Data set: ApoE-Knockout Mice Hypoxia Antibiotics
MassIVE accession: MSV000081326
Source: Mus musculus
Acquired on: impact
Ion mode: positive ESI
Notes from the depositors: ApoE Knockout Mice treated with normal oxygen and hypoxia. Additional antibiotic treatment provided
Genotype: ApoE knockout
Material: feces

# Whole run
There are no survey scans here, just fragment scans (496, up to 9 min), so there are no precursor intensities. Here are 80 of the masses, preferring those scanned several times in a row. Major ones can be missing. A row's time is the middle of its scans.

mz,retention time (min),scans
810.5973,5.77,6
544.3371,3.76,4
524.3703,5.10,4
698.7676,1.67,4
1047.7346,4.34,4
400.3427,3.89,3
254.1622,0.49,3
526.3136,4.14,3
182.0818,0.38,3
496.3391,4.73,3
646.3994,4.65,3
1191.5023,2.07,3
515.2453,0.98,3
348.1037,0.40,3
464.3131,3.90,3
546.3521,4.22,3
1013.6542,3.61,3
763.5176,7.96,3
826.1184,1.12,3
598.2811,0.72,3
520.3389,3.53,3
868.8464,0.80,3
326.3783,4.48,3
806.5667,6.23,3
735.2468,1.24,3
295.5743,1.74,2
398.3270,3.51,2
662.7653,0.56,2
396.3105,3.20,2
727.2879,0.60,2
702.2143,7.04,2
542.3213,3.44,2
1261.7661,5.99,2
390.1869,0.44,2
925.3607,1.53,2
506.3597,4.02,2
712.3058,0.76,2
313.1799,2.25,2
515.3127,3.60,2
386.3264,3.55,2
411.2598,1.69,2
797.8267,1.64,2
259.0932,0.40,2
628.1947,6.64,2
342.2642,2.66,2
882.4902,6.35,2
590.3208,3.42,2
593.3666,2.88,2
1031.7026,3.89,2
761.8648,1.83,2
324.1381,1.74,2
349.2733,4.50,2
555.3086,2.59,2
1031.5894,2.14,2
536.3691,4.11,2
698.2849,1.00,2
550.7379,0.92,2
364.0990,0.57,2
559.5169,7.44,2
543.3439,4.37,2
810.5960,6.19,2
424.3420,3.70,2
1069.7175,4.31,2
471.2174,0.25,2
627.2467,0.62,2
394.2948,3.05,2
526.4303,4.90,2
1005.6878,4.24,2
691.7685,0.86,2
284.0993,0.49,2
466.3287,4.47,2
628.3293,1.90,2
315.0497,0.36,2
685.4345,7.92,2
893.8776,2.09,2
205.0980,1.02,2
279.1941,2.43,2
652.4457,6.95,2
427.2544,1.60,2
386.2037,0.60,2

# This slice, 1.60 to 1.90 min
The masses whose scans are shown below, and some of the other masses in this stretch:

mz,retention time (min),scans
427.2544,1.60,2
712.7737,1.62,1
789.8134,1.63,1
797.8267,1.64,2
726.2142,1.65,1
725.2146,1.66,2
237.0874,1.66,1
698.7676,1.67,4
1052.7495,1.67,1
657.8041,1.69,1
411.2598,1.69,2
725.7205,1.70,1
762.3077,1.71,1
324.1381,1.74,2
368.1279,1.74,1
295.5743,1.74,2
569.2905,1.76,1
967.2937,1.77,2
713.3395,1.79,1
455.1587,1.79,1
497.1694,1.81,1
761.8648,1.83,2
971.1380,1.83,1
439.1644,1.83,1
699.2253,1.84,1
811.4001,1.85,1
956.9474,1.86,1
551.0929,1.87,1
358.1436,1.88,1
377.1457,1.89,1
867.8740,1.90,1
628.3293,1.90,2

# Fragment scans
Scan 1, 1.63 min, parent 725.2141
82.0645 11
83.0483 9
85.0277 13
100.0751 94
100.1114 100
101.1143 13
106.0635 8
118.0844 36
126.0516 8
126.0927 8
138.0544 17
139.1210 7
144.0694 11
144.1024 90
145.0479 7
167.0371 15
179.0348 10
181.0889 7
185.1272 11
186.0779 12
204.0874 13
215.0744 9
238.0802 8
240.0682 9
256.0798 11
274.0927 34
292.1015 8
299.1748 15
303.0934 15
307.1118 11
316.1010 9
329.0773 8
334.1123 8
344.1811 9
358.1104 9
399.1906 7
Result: Fragments with one fitting formula: 144.1024 C7H14NO2+, 100.1114 C6H14N+.

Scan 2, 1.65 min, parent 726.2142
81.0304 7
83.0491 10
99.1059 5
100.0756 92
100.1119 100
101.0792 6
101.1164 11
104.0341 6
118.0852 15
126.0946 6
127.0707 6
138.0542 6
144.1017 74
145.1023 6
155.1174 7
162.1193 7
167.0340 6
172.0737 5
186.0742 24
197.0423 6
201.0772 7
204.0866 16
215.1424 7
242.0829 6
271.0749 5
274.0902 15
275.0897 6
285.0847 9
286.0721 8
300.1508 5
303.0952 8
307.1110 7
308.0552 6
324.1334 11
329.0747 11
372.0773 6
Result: Fragments with one fitting formula: 118.0852 C5H12NO2+, 104.0341 C3H6NO3+, 100.1119 C6H14N+.

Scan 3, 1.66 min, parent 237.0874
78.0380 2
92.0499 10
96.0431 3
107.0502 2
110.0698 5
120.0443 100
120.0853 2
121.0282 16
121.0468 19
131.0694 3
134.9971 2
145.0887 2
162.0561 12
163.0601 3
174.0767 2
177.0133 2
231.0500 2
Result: Likely 2-[(4-acetamidobenzoyl)amino]acetic acid, CC(=O)Nc1ccc(C(=O)NCC(=O)O)cc1 (C11H12N2O4, [M+H]+). Confidence 0.74. Class: Benzene and substituted derivatives.
Structure candidates for C11H12N2O4 [M+H]+, most likely first:
  0.74 2-[(4-acetamidobenzoyl)amino]acetic acid, CC(=O)Nc1ccc(C(=O)NCC(=O)O)cc1
  0.26 other
Peak formulas, by exact mass:
  92.0499 C6H6N+
  120.0443 C7H6NO+
  121.0282 C7H5O2+

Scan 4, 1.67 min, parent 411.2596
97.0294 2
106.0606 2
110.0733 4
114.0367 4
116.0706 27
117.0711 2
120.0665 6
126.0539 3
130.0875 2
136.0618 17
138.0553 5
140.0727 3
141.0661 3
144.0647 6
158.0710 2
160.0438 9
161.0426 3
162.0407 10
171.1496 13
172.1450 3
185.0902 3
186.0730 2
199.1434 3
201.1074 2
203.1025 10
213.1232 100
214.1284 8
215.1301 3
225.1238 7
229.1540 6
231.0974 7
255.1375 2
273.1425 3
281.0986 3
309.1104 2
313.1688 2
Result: Tentatively CC(C)C(N)C(=O)NC(C(=O)N1CCCC1C(=O)N1CCCC1C(=O)O)C(C)C or a related isomer (C20H34N4O5, [M+H]+). Confidence 0.69. Class: Polypeptides.
Peak formulas, by exact mass:
  116.0706 C5H10NO2+
  120.0665 C4H10NO3+
  138.0553 C7H8NO2+
  144.0647 C6H10NO3+
  171.1496 C9H19N2O+
  203.1025 C8H15N2O4+
  213.1232 C10H17N2O3+
  225.1238 C11H17N2O3+
  229.1540 C11H21N2O3+
  231.0974 C9H15N2O5+

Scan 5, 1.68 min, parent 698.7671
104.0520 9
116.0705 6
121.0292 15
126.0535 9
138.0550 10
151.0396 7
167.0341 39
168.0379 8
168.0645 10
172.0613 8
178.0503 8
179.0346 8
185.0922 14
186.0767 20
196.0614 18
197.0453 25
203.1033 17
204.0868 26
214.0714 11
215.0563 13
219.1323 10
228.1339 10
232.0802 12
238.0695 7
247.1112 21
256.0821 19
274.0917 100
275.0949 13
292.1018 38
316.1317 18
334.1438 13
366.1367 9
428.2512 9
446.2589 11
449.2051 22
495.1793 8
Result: Fragments with one fitting formula: 116.0705 C5H10NO2+.

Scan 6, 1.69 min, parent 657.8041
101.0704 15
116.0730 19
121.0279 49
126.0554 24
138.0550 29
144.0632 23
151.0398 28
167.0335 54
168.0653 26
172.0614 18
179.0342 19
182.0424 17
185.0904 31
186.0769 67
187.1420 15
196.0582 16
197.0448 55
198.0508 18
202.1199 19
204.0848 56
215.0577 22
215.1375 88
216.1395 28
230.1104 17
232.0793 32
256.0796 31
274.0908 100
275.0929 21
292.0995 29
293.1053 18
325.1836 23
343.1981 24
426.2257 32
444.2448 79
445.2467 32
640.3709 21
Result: Fragments with one fitting formula: 126.0554 C6H8NO2+, 101.0704 C4H9N2O+.

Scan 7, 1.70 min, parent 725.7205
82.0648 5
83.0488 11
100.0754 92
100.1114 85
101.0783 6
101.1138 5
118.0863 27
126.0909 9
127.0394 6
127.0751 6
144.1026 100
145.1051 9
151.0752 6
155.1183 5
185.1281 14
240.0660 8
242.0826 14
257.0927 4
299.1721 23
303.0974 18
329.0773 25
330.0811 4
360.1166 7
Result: Fragments with one fitting formula: 144.1026 C7H14NO2+, 127.0394 C6H7O3+, 118.0863 C5H12NO2+, 100.1114 C6H14N+.

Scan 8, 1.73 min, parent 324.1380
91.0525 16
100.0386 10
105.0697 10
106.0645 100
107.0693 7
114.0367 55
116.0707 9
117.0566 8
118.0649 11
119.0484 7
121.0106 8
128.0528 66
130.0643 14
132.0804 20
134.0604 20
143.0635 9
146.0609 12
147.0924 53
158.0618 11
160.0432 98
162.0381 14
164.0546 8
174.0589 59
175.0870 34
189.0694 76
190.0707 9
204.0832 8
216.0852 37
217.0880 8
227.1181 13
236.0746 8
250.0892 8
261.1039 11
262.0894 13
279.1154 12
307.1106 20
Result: Likely CC1(C)SC(CNC(=O)C(N)c2ccccc2)NC1C(=O)O (C15H21N3O3S, [M+H]+). Confidence 0.78.
Structure candidates for C15H21N3O3S [M+H]+, most likely first:
  0.78 CC1(C)SC(CNC(=O)C(N)c2ccccc2)NC1C(=O)O
  0.22 other
Peak formulas, by exact mass:
  100.0386 C4H6NO2+
  105.0697 C8H9+
  106.0645 C7H8N+ (*C(N)c1ccccc1)
  114.0367 C5H8NS+
  116.0707 C5H10NO2+
  118.0649 C8H8N+
  119.0484 C8H7O+
  121.0106 C7H5S+
  128.0528 C6H10NS+
  130.0643 C9H8N+
  132.0804 C9H10N+
  134.0604 C8H8NO+ (*C(=O)C(N)c1ccccc1)
  143.0635 C6H11N2S+
  146.0609 C9H8NO+
  147.0924 C9H11N2+
  158.0618 C7H12NOS+
  160.0432 C6H10NO2S+ (*C1NC(C(=O)O)C(C)(C)S1)
  162.0381 C9H8NS+
  174.0589 C7H12NO2S+ (*CC1NC(C(=O)O)C(C)(C)S1)
  175.0870 C10H11N2O+
  189.0694 C7H13N2O2S+ (*NCC1NC(C(=O)O)C(C)(C)S1)
  204.0832 C12H14NS+
  216.0852 C13H14NS+
  227.1181 C14H15N2O+
  236.0746 C12H14NO2S+ (loss of C3H8N2O)
  250.0892 C13H16NO2S+ (loss of C2H6N2O)
  261.1039 C14H17N2OS+ (loss of CH5NO2)
  262.0894 C14H16NO2S+ (loss of CH6N2O)
  279.1154 C14H19N2O2S+ (loss of CH3NO)
  307.1106 C15H19N2O3S+ (loss of NH3)

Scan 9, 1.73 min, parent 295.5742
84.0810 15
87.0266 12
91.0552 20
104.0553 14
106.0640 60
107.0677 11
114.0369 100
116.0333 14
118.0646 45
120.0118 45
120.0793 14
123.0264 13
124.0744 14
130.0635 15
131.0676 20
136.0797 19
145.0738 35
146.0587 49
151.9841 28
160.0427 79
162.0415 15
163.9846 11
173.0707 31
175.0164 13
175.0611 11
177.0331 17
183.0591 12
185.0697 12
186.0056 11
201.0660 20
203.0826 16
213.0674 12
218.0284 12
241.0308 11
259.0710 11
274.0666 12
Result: Fragments with one fitting formula: 91.0552 C7H7+, 84.0810 C5H10N+.

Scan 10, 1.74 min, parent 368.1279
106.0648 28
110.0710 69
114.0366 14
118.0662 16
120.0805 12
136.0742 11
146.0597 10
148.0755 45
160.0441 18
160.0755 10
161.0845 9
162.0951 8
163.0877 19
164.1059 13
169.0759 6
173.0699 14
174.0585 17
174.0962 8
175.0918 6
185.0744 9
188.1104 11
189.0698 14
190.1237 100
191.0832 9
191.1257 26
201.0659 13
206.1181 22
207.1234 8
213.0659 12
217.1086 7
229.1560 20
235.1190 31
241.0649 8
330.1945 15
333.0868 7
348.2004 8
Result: Ion C16H22N3O5S+, likely [M+H]+ of C16H21N3O5S; structure open. This scan alone may not settle the call. Confidence 0.70.
Structure candidates for C16H21N3O5S [M+H]+, most likely first:
  0.28 CC1(C)SC(C(NC(=O)C(N)c2ccccc2)C(=O)O)NC1C(=O)O
  0.72 other
Peak formulas, by exact mass:
  106.0648 C7H8N+
  110.0710 C5H8N3+
  114.0366 C5H8NS+
  120.0805 C8H10N+
  136.0742 C8H10NO+
  146.0597 C9H8NO+
  148.0755 C9H10NO+
  160.0755 C10H10NO+
  162.0951 C7H16NOS+
  164.1059 C10H14NO+
  169.0759 C11H9N2+
  173.0699 C10H9N2O+
  174.0585 C7H12NO2S+
  185.0744 C8H13N2OS+
  188.1104 C9H18NOS+
  190.1237 C12H16NO+
  191.0832 C7H15N2O2S+
  201.0659 C11H9N2O2+
  206.1181 C12H16NO2+
  213.0659 C12H9N2O2+
  241.0649 C10H13N2O3S+

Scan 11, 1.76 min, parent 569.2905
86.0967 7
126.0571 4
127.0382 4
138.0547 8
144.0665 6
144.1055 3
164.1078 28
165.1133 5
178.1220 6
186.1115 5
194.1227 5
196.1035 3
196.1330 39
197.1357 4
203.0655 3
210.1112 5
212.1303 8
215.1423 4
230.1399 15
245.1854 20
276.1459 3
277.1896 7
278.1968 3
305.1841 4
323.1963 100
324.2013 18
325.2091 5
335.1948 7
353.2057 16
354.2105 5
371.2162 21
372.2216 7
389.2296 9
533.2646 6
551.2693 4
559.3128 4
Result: Losses from the precursor: C12H20O10 to 245.1854. Fragments with one fitting formula: 164.1078 C10H14NO+, 86.0967 C5H12N+.

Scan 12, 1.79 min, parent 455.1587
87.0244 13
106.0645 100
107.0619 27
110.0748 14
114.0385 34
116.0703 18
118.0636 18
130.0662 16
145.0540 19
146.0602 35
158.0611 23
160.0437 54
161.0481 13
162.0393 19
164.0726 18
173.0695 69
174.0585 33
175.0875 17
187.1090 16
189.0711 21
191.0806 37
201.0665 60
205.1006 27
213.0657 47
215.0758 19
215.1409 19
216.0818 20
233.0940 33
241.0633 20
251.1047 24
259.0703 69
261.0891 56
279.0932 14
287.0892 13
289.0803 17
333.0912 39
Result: Ion C19H27N4O7S+, likely [M+H]+ of C19H26N4O7S; structure open. Confidence 0.80.
Structure candidates for C19H26N4O7S [M+H]+, most likely first:
  0.15 CC1(C)SC(C(NC(=O)C(N)c2ccccc2)C(=O)NC(CO)C(=O)O)NC1C(=O)O (in silico)
  0.85 other
Peak formulas, by exact mass:
  106.0645 C7H8N+
  116.0703 C5H10NO2+
  118.0636 C8H8N+
  145.0540 C4H9N4S+
  146.0602 C9H8NO+
  162.0393 C5H8NO5+
  164.0726 C6H14NO2S+
  173.0695 C10H9N2O+
  174.0585 C7H12NO2S+
  175.0875 C10H11N2O+
  191.0806 C10H11N2O2+
  201.0665 C11H9N2O2+
  333.0912 C16H17N2O4S+

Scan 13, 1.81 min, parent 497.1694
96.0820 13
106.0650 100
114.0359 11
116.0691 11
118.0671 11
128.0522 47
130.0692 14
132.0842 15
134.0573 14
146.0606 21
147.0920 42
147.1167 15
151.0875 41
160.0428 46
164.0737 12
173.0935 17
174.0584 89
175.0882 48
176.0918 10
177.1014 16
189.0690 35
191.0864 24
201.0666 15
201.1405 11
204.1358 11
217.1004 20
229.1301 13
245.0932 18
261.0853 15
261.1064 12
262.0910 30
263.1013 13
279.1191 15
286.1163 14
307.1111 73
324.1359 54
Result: Probably not a sample metabolite as such: calcium adduct ion, CaC17H35N3O9S+. Confidence 0.57.

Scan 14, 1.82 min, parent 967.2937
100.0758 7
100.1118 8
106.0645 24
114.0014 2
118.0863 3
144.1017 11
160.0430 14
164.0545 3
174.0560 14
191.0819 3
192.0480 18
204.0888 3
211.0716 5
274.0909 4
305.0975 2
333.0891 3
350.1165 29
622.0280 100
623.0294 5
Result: Fragments with one fitting formula: 106.0645 C7H8N+, 100.1118 C6H14N+.

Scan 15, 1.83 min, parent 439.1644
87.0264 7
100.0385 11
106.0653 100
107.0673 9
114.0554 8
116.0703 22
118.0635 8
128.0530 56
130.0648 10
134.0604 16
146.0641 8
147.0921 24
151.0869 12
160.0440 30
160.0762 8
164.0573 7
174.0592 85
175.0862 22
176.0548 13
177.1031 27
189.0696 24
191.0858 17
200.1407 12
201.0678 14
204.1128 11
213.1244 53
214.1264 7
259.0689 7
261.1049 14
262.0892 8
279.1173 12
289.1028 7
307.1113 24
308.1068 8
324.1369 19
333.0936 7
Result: Ion C19H27N4O6S+, likely [M+H]+ of C19H26N4O6S; structure open. Confidence 0.78. Class: Carboxylic acids and derivatives. This scan alone may not settle the call.
Peak formulas, by exact mass:
  87.0264 C4H7S+
  100.0385 C4H6NO2+
  106.0653 C7H8N+
  114.0554 C5H8NO2+
  116.0703 C5H10NO2+
  128.0530 C6H10NS+
  130.0648 C9H8N+
  134.0604 C8H8NO+
  146.0641 C6H12NOS+
  147.0921 C9H11N2+
  151.0869 C8H11N2O+
  160.0762 C10H10NO+
  174.0592 C7H12NO2S+
  175.0862 C10H11N2O+
  176.0548 C6H10NO5+
  177.1031 C10H13N2O+
  204.1128 C11H14N3O+
  213.1244 C10H17N2O3+
  261.1049 C14H17N2OS+
  262.0892 C14H16NO2S+
  279.1173 C14H19N2O2S+
  307.1113 C15H19N2O3S+
  308.1068 C14H18N3O3S+
  324.1369 C15H22N3O3S+

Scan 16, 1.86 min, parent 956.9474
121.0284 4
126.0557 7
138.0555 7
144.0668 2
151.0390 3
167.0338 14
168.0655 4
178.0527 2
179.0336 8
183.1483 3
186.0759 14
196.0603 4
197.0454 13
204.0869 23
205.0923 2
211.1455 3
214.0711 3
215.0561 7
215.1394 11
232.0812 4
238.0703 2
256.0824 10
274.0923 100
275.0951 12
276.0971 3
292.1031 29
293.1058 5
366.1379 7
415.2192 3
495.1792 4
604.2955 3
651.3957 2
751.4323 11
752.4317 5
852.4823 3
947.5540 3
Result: Fragments with one fitting formula: 138.0555 C7H8NO2+, 126.0557 C6H8NO2+.

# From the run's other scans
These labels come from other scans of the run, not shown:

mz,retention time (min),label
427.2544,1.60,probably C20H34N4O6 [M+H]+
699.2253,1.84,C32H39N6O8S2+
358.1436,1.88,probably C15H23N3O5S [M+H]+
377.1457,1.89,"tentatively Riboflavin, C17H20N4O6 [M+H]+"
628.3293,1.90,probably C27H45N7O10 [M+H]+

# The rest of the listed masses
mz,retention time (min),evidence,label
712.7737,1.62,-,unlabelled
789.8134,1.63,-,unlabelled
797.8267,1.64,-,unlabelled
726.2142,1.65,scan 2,unlabelled
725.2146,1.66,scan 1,unlabelled
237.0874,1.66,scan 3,"likely 2-[(4-acetamidobenzoyl)amino]acetic acid, C11H12N2O4 [M+H]+"
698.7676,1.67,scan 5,unlabelled
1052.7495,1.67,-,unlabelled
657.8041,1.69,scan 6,unlabelled
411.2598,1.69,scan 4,"tentatively CC(C)C(N)C(=O)NC(C(=O)N1CCCC1C(=O)N1CCCC1C(=O)O)C(C)C or an isomer, C20H34N4O5 [M+H]+"
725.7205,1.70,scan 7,unlabelled
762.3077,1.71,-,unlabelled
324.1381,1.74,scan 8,"likely CC1(C)SC(CNC(=O)C(N)c2ccccc2)NC1C(=O)O, C15H21N3O3S [M+H]+"
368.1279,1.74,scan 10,probably C16H21N3O5S [M+H]+
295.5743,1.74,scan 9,unlabelled
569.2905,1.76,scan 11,unlabelled
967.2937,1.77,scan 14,unlabelled
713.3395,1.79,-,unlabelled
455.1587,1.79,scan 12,probably C19H26N4O7S [M+H]+
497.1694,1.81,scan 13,probably a calcium adduct ion
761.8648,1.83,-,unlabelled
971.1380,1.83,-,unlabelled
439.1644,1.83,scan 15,probably C19H26N4O6S [M+H]+
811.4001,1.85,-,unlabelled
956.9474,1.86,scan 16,unlabelled
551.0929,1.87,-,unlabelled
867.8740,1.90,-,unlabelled